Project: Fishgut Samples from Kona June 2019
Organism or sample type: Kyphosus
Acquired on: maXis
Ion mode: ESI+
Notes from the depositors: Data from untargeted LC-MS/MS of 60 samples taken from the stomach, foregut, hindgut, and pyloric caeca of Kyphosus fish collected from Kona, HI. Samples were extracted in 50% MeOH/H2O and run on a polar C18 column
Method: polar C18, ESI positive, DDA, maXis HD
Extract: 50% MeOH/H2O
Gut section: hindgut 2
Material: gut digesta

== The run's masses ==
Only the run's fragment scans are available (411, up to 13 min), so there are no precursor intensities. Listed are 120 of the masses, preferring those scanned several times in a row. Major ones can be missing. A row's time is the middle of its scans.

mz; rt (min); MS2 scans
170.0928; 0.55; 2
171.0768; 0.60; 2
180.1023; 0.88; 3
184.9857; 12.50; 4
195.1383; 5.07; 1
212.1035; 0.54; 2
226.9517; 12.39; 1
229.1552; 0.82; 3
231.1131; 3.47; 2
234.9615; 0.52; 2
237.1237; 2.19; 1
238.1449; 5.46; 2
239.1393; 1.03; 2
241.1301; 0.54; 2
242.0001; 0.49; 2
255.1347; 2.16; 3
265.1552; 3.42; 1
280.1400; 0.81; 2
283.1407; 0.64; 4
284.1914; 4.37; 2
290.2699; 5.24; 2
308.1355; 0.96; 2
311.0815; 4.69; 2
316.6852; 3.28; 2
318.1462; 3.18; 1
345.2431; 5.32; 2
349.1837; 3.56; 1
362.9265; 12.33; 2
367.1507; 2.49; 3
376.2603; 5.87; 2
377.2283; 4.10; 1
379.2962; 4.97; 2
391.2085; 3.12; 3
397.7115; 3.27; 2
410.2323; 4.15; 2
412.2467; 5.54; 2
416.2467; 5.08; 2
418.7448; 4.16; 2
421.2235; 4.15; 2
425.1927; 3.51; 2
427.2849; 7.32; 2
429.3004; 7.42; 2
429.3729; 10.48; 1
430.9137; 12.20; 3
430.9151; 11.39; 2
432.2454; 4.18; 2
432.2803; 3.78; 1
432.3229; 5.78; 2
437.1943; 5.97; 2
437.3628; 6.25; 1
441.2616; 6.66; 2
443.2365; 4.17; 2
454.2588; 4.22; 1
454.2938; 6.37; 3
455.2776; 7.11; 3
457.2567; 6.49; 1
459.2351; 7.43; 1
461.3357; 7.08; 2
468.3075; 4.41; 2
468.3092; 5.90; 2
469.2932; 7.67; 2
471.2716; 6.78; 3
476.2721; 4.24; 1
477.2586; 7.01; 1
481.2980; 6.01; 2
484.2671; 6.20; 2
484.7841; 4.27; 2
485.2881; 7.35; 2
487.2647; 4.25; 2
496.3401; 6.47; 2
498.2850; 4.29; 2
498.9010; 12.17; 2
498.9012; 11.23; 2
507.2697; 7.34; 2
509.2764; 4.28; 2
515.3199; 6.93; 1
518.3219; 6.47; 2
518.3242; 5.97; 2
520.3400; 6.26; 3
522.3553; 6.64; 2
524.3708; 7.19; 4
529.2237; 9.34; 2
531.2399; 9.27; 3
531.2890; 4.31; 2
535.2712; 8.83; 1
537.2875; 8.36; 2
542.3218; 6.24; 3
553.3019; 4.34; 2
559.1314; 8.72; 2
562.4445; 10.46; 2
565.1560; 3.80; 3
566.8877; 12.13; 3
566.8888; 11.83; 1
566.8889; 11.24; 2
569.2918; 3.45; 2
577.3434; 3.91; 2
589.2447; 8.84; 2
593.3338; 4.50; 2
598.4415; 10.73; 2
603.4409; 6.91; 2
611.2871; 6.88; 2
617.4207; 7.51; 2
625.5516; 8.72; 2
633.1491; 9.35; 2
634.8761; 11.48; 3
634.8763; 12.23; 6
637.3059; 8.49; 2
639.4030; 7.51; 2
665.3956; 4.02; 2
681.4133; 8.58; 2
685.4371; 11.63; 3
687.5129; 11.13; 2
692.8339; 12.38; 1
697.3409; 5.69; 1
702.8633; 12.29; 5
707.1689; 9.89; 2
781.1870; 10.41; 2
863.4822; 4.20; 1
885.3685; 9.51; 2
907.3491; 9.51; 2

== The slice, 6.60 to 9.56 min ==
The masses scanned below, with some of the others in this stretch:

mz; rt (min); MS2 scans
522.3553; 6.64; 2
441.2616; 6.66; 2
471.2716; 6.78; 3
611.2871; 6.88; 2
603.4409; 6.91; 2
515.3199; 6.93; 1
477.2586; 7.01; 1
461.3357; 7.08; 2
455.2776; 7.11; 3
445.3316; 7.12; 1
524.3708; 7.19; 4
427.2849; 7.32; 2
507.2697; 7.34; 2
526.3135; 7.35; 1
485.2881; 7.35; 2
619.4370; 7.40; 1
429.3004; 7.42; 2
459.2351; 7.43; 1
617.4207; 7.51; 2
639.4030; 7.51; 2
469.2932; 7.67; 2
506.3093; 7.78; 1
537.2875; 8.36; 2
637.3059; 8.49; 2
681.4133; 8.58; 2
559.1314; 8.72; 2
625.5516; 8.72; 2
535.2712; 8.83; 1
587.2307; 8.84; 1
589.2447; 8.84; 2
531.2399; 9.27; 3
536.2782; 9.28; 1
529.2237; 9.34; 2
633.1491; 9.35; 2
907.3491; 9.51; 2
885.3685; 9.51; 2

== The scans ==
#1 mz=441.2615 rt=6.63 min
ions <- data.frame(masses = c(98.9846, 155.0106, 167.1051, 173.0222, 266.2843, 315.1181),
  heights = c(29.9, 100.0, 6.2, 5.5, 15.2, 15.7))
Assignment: A weak lead: LPG O-14:1, C20H41O8P, [M+H]+. Estimated probability 0.54.
Peak assignments: 173.0222 C3H10O6P+; 155.0106 C3H8O5P+; 98.9846 H4O4P+

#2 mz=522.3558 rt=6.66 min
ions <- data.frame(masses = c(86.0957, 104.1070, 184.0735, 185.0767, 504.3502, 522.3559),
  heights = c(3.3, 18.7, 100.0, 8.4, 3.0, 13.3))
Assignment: Level 3: LPC 18:1 | C26H52NO7P | [M+H]+.
Peak assignments: 522.3559 precursor; 184.0735 C5H15NO4P+; 104.1070 C5H14NO+

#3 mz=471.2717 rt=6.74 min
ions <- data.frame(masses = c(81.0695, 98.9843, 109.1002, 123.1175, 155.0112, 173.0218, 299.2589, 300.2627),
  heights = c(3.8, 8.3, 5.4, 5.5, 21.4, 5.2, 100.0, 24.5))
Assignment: Lipid LPG 15:0 (C21H43O9P, [M+H]+); chains and positions are not fixed. Estimated probability 0.96.
Peak assignments: 299.2589 C18H35O3+; 173.0218 C3H10O6P+; 155.0112 C3H8O5P+; 123.1175 C9H15+; 98.9843 H4O4P+

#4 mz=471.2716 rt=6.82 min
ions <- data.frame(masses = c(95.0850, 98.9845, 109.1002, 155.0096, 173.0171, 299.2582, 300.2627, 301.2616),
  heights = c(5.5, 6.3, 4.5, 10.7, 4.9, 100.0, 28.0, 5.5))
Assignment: Ion formula probably C21H44O9P+. This ion alone may not settle the call. Estimated probability 0.66.
Peak assignments: 299.2582 C18H35O3+; 98.9845 H4O4P+; 95.0850 C7H11+

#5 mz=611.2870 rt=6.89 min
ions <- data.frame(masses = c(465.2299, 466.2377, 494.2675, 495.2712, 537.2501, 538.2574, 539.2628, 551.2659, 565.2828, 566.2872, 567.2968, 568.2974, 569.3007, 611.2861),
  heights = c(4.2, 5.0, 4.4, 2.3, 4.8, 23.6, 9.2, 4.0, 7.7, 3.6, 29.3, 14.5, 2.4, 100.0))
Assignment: C35H39N4O6+; most likely C35H38N4O6 as [M+H]+. No structure assigned. Estimated probability 0.96.
Peak assignments: 611.2861 precursor; 567.2968 C34H39N4O4+ (loss of CO2); 565.2828 C34H37N4O4+ (loss of CH2O2); 551.2659 C33H35N4O4+ (loss of C2H4O2); 538.2574 C32H34N4O4+•; 537.2501 C32H33N4O4+ (loss of C3H6O2); 466.2377 C31H32NO3+; 465.2299 C29H29N4O2+

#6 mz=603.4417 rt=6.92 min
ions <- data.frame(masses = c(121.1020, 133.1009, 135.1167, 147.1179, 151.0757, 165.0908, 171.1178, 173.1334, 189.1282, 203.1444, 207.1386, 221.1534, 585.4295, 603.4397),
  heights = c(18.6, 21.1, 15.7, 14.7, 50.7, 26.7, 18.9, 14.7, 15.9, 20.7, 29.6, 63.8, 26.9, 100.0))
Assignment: Ion formula probably C40H59O4+. Estimated probability 0.89. Class: Prenol lipids.
Peak assignments: 603.4397 precursor; 585.4295 C40H57O3+ (loss of H2O); 221.1534 C14H21O2+; 207.1386 C13H19O2+; 203.1444 C14H19O+; 189.1282 C13H17O+; 173.1334 C13H17+; 171.1178 C13H15+; 165.0908 C10H13O2+; 151.0757 C9H11O2+; 147.1179 C11H15+; 135.1167 C10H15+; 133.1009 C10H13+; 121.1020 C9H13+

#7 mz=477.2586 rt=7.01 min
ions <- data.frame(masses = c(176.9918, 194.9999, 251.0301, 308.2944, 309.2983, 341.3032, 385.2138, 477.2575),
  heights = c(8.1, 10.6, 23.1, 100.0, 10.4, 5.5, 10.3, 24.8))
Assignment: Composition C21H43NaO8P+; not identified further. This ion alone may not settle the call.

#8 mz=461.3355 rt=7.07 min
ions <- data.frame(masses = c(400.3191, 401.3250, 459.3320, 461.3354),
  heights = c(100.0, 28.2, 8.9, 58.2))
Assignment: Ion formula probably C25H46N2NaO4+. Estimated probability 0.54.
Peak assignments: 400.3191 C24H43NNaO2+ (loss of CH3NO2)

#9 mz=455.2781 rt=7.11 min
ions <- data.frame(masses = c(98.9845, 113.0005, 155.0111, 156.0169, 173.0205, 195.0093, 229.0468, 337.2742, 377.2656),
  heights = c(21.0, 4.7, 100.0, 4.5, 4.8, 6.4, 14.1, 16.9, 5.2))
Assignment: C21H44O8P+; most likely C21H43O8P as [M+H]+. No structure assigned. Estimated probability 0.94.
Peak assignments: 229.0468 C6H14O7P+; 173.0205 C3H10O6P+; 155.0111 C3H8O5P+; 113.0005 CH6O4P+; 98.9845 H4O4P+

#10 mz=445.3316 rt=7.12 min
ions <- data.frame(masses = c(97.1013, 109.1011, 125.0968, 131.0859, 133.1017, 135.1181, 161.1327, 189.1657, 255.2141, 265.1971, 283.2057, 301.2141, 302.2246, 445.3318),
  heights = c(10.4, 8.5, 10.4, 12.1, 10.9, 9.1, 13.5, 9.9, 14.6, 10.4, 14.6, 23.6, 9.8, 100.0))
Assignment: C28H45O4+; most likely C28H44O4 as [M+H]+. No structure assigned. Estimated probability 0.72.
Peak assignments: 445.3318 precursor; 302.2246 C20H30O2+•; 283.2057 C20H27O+; 161.1327 C12H17+; 135.1181 C10H15+; 133.1017 C10H13+; 131.0859 C10H11+; 125.0968 C8H13O+; 109.1011 C8H13+; 97.1013 C7H13+
Chance of each structure for C28H44O4 [M+H]+: COC(=O)C1CCC2(C)C1CCC1C2CCC2(C)C1CC1OC3(CCC(C)CO3)C(C)C12: 21%; COC12CC3C4CC=C5CC(O)CCC5(C)C4CCC3(C)C1C(C)C1(CCC(C)CO1)O2: 16%; CC1CCC2(OC1)OC1CC3C4CCC5CC(C(=O)O)CCC5(C)C4CCC3(C)C1C2C: 11%; none of these: 52%

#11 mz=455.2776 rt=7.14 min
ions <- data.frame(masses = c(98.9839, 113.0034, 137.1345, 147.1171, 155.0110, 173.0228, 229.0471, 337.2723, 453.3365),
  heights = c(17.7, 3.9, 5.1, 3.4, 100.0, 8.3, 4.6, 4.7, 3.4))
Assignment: C21H44O8P+; most likely C21H43O8P as [M+H]+. No structure assigned. Estimated probability 0.94.
Peak assignments: 229.0471 C6H14O7P+; 155.0110 C3H8O5P+; 98.9839 H4O4P+

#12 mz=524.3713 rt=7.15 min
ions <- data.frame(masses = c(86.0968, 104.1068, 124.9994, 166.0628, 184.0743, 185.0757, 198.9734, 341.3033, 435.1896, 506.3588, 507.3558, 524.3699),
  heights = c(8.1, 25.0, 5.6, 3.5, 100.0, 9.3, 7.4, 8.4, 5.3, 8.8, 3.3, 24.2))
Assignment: LPC 18:0, C26H54NO7P, [M+H]+; lysophosphatidylcholine by its class-specific fragments. Branching and the place of the chain on the backbone are not determined.
Peak assignments: 524.3699 precursor; 184.0743 C5H15NO4P+; 124.9994 C2H6O4P+; 104.1068 C5H14NO+; 86.0968 C5H12N+

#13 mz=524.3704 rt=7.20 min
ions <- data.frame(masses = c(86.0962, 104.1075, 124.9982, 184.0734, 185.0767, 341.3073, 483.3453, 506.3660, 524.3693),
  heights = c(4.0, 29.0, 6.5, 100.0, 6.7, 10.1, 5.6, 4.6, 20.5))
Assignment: Fragments are those of a lysophosphatidylcholine. Mass fits LPC 18:0, C26H54NO7P, as [M+H]+.
Peak assignments: 524.3693 precursor; 483.3453 C24H52O7P+ (loss of C2H3N); 341.3073 C24H39N+•; 184.0734 C5H15NO4P+; 104.1075 C5H14NO+; 86.0962 C5H12N+

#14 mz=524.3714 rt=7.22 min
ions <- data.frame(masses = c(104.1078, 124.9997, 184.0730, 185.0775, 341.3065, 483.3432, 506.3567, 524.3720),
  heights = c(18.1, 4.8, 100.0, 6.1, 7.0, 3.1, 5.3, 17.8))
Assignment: lysophosphatidylcholine; LPC 18:0; C26H54NO7P; [M+H]+.
Peak assignments: 524.3720 precursor; 341.3065 C21H41O3+; 184.0730 C5H15NO4P+; 124.9997 C2H6O4P+; 104.1078 C5H14NO+

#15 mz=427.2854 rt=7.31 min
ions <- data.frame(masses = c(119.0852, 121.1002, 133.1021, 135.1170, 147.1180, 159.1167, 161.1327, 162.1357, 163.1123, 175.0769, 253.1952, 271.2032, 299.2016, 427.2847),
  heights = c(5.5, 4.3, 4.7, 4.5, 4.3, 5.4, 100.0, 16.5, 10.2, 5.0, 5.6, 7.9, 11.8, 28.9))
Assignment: Small ions: 163.1123 C11H15O+, 161.1327 C12H17+, 159.1167 C12H15+, 119.0852 C9H11+.

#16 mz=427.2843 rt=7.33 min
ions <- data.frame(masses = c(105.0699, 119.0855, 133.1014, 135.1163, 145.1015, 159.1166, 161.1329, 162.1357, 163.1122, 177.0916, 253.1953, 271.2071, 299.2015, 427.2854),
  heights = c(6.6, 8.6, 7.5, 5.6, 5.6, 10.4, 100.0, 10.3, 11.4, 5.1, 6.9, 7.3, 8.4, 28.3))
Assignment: Precursor ion composition C27H39O4+; no structure assigned.
Peak assignments: 427.2854 precursor; 299.2015 C20H27O2+; 271.2071 C19H27O+; 253.1953 C19H25+; 177.0916 C11H13O2+; 163.1122 C11H15O+; 161.1329 C12H17+; 159.1166 C12H15+; 145.1015 C11H13+; 135.1163 C10H15+; 133.1014 C10H13+; 119.0855 C9H11+; 105.0699 C8H9+

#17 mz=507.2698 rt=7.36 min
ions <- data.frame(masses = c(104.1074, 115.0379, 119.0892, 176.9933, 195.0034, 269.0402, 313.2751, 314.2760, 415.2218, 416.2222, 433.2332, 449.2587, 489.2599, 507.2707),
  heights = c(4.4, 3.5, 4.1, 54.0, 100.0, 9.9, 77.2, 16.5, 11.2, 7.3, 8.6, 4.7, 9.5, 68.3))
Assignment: Lipid LPG 16:0 (C22H45O9P, [M+Na]+); chains and positions are not fixed. Estimated probability 0.91.
Peak assignments: 507.2707 precursor; 489.2599 C22H43NaO8P+ (loss of H2O); 433.2332 C19H39NaO7P+ (loss of C3H6O2); 415.2218 C19H37NaO6P+ (loss of C3H8O3); 313.2751 C19H37O3+; 195.0034 C3H9NaO6P+; 176.9933 C3H7NaO5P+

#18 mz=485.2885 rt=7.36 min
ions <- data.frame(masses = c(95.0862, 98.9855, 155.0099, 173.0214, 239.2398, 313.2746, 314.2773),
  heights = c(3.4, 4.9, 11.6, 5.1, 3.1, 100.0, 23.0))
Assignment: Appears at about the same time as scan 17, and the two masses fit one molecule, C22H45O9P, as [M+Na]+ there and [M+H]+ here. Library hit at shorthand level: LPG 16:0 | C22H45O9P | [M+H]+.
Peak assignments: 313.2746 C19H37O3+; 173.0214 C3H10O6P+; 155.0099 C3H8O5P+

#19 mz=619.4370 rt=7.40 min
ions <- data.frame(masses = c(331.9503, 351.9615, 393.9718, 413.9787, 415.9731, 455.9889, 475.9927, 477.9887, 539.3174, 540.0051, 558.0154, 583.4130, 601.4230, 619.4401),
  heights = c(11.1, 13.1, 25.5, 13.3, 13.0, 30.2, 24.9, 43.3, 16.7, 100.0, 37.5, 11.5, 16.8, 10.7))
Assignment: Unknown.

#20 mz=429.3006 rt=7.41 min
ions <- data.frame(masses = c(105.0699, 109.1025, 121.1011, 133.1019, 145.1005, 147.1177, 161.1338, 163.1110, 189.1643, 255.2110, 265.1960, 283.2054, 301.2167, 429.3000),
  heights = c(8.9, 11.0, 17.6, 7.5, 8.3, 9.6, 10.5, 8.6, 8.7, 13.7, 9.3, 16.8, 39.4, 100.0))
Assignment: Composition C27H41O4+; not identified further. Estimated probability 0.99.
Peak assignments: 429.3000 precursor; 301.2167 C20H29O2+; 283.2054 C20H27O+; 265.1960 C20H25+; 255.2110 C19H27+; 189.1643 C14H21+; 147.1177 C11H15+; 145.1005 C11H13+; 133.1019 C10H13+; 121.1011 C9H13+; 105.0699 C8H9+
Chance of each structure for C27H40O4 [M+H]+: CC(=O)OC1CC2C3(C)CCCC(C)(C)C3CCC2(C)C2CC=C(C=O)C(C=O)C12C: 12%; none of these: 88%

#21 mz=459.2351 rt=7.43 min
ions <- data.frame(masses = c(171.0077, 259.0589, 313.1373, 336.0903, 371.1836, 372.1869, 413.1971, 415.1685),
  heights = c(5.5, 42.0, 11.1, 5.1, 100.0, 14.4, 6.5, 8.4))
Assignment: Ion formula probably C24H36NaO7+. Estimated probability 0.66.
Peak assignments: 371.1836 C20H28NaO5+ (loss of C4H8O2); 259.0589 C12H12NaO5+

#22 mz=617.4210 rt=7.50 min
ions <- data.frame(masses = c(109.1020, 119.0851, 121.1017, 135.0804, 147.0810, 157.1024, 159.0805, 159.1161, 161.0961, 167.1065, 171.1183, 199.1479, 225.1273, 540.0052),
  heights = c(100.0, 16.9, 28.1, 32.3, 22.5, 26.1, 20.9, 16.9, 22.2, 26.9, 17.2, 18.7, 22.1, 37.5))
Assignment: C40H57O5+; most likely C40H56O5 as [M+H]+. No structure assigned. Estimated probability 0.91. Class: Prenol lipids.
Peak assignments: 225.1273 C16H17O+; 199.1479 C15H19+; 167.1065 C10H15O2+; 161.0961 C11H13O+; 159.0805 C11H11O+; 157.1024 C12H13+; 147.0810 C10H11O+; 135.0804 C9H11O+; 121.1017 C9H13+; 119.0851 C9H11+; 109.1020 C8H13+
Chance of each structure for C40H56O5 [M+H]+: Fucoxanthinol, CC(C=C=C1C(C)(C)CC(O)CC1(C)O)=CC=CC(C)=CC=CC=C(C)C=CC=C(C)C(=O)CC12OC1(C)CC(O)CC2(C)C: 44%; Allenicmytiloxanthin, CC(C=C=C1C(C)(C)CC(O)CC1(C)O)=CC=CC(C)=CC=CC=C(C)C=CC=C(C)C(O)=CC(=O)C1(C)CC(O)CC1(C)C: 5%; CC(C=CC=C(C)C=CC12OC1(C)CC(O)CC2(C)C)=CC=CC=C(C)C=CC=C(C=C=C1C(C)(C)CC(O)CC1(C)O)CO: 5%; none of these: 46%

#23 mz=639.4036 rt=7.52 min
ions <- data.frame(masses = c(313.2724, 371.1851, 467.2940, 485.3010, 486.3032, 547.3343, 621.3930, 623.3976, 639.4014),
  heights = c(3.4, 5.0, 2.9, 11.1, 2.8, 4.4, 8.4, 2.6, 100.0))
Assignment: Elutes with scan 22, and together they fit one molecule, C40H56O5, as [M+H]+ there and [M+Na]+ here. So this ion is probably C40H56NaO5+.

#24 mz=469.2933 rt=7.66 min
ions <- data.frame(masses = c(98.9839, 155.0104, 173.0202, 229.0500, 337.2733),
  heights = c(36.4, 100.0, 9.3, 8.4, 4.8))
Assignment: A weak lead: LPG O-16:1, C22H45O8P, [M+H]+. Estimated probability 0.69.
Peak assignments: 337.2733 C21H37O3+; 155.0104 C3H8O5P+; 98.9839 H4O4P+

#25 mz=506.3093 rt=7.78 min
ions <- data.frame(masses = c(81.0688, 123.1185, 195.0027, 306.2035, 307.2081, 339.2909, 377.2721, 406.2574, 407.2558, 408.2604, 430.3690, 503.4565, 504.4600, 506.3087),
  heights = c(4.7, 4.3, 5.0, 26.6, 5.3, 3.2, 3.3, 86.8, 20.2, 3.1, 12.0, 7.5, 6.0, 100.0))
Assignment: Tentatively Tumonoic acid H, CCCCCCCCC(C)C(=O)N1CCCC1C(=O)OC(C(=O)OC(C(=O)O)C(C)C)C(C)C (C26H45NO7, [M+Na]+). Estimated probability 0.55.
Peak assignments: 506.3087 precursor; 406.2574 C21H37NNaO5+; 306.2035 C16H29NNaO3+
Chance of each structure for C26H45NO7 [M+Na]+: Tumonoic acid H, CCCCCCCCC(C)C(=O)N1CCCC1C(=O)OC(C(=O)OC(C(=O)O)C(C)C)C(C)C: 55%; none of these: 45%

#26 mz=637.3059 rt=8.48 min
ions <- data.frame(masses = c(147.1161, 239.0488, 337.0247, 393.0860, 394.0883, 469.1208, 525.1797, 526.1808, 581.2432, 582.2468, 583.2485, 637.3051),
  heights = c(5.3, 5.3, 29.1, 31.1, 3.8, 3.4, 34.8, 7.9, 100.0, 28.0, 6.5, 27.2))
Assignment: Ion formula probably C33H51O8P2+. Estimated probability 0.58.
Peak assignments: 637.3051 precursor; 581.2432 C29H43O8P2+ (loss of C4H8); 525.1797 C25H35O8P2+; 393.0860 C15H23O8P2+; 337.0247 C11H15O8P2+
Chance of each structure for C33H50O8P2 [M+H]+: CC(C)(C)c1ccc(OP2(=O)OCC3(CO2)COP(=O)(Oc2ccc(C(C)(C)C)cc2C(C)(C)C)OC3)c(C(C)(C)C)c1: 47%; none of these: 53%

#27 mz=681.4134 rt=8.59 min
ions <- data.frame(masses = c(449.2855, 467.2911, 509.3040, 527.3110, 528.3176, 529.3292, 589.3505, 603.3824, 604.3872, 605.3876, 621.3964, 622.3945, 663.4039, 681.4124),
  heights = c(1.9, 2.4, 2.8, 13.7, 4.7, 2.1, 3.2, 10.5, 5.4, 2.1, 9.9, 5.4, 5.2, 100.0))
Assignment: Composition C42H58NaO6+; not identified further. Estimated probability 0.98.
Peak assignments: 681.4124 precursor; 663.4039 C42H56NaO5+ (loss of H2O); 621.3964 C42H53O4+; 604.3872 C40H53NaO3+•; 589.3505 C35H50NaO6+ (loss of C7H8); 529.3292 C33H46NaO4+; 467.2911 C31H40NaO2+; 449.2855 C33H37O+

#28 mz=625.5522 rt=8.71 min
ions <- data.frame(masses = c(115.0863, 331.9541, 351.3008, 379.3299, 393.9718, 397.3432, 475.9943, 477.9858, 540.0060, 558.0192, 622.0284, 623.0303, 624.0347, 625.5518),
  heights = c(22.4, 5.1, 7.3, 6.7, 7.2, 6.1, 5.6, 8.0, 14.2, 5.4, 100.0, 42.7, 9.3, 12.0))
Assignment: Composition C37H73N2O5+; not identified further. Some main peaks are unassigned, so the spectrum may be mixed.

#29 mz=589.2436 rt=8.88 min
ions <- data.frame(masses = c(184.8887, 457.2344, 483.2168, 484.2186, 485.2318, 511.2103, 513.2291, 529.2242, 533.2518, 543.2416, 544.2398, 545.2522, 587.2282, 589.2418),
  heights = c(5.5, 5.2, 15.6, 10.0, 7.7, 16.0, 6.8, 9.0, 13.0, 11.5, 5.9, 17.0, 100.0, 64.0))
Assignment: Tentative formulas, best first: C26H41N2O11S+, score 0.12.

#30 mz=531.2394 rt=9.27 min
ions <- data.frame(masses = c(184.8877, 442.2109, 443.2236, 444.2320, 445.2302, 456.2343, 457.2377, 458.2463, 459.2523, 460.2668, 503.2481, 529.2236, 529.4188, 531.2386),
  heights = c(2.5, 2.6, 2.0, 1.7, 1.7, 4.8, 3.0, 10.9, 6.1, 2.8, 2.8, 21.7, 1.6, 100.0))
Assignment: Ion formula probably C33H31N4O3+.

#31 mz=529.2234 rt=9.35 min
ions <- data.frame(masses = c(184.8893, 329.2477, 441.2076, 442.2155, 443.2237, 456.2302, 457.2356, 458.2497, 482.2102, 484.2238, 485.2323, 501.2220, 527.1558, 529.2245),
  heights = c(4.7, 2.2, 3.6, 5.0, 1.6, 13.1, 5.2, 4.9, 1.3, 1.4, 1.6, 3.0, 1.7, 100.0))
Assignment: Precursor loses CO2 to 485.2323, C3H2O3 to 443.2237.

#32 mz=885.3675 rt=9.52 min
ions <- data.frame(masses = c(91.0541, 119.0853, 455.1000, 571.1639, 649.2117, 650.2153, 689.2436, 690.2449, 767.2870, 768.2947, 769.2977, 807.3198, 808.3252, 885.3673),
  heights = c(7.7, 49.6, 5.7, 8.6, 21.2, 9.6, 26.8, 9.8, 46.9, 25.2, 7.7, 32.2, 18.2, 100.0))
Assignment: Precursor loses C6H6 to 807.3198. Small ions: 119.0853 C9H11+, 91.0541 C7H7+.

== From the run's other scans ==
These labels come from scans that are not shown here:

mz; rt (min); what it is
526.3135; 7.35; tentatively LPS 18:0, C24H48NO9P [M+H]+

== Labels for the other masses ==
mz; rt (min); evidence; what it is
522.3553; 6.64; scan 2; LPC 18:1, C26H52NO7P [M+H]+
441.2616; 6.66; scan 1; tentatively LPG O-14:1, C20H41O8P [M+H]+
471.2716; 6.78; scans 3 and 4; LPG 15:0, C21H43O9P [M+H]+
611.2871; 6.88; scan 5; probably C35H38N4O6 [M+H]+
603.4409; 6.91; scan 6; tentatively C40H59O4+
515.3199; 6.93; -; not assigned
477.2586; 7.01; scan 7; probably C21H43NaO8P+
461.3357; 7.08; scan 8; tentatively C25H46N2NaO4+
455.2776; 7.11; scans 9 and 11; probably C21H43O8P [M+H]+
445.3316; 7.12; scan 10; probably C28H44O4 [M+H]+
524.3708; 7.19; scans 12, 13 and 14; LPC 18:0, C26H54NO7P [M+H]+
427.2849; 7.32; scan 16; C27H39O4+
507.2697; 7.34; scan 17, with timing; probably [M+Na]+ of the molecule that gives 485.2881 (putatively LPG 16:0)
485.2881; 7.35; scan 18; putatively LPG 16:0, C22H45O9P [M+H]+
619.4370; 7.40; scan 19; not assigned
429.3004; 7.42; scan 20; C27H41O4+
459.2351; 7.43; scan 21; tentatively C24H36NaO7+
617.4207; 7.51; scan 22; probably C40H56O5 [M+H]+
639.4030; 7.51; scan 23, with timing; probably [M+Na]+ of the molecule that gives 617.4207 (C40H56O5)
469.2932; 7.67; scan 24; tentatively LPG O-16:1, C22H45O8P [M+H]+
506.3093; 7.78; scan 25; tentatively Tumonoic acid H, C26H45NO7 [M+Na]+
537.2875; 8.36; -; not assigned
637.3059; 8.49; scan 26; tentatively C33H51O8P2+
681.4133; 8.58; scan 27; C42H58NaO6+
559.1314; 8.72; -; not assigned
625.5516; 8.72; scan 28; probably C37H73N2O5+ (the spectrum may be mixed)
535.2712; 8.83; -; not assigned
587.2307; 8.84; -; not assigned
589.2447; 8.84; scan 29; not assigned
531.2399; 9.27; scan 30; tentatively C33H31N4O3+
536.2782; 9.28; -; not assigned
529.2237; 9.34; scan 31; not assigned
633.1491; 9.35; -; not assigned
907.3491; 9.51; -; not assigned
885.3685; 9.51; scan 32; not assigned

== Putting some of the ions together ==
- At 7.35 min, 2 masses probably come from one molecule, putatively LPG 16:0 (C22H45O9P): 485.2881 [M+H]+ and 507.2697 [M+Na]+.
- At 7.51 min, 2 masses probably come from one molecule, C40H56O5: 617.4207 [M+H]+ and 639.4030 [M+Na]+.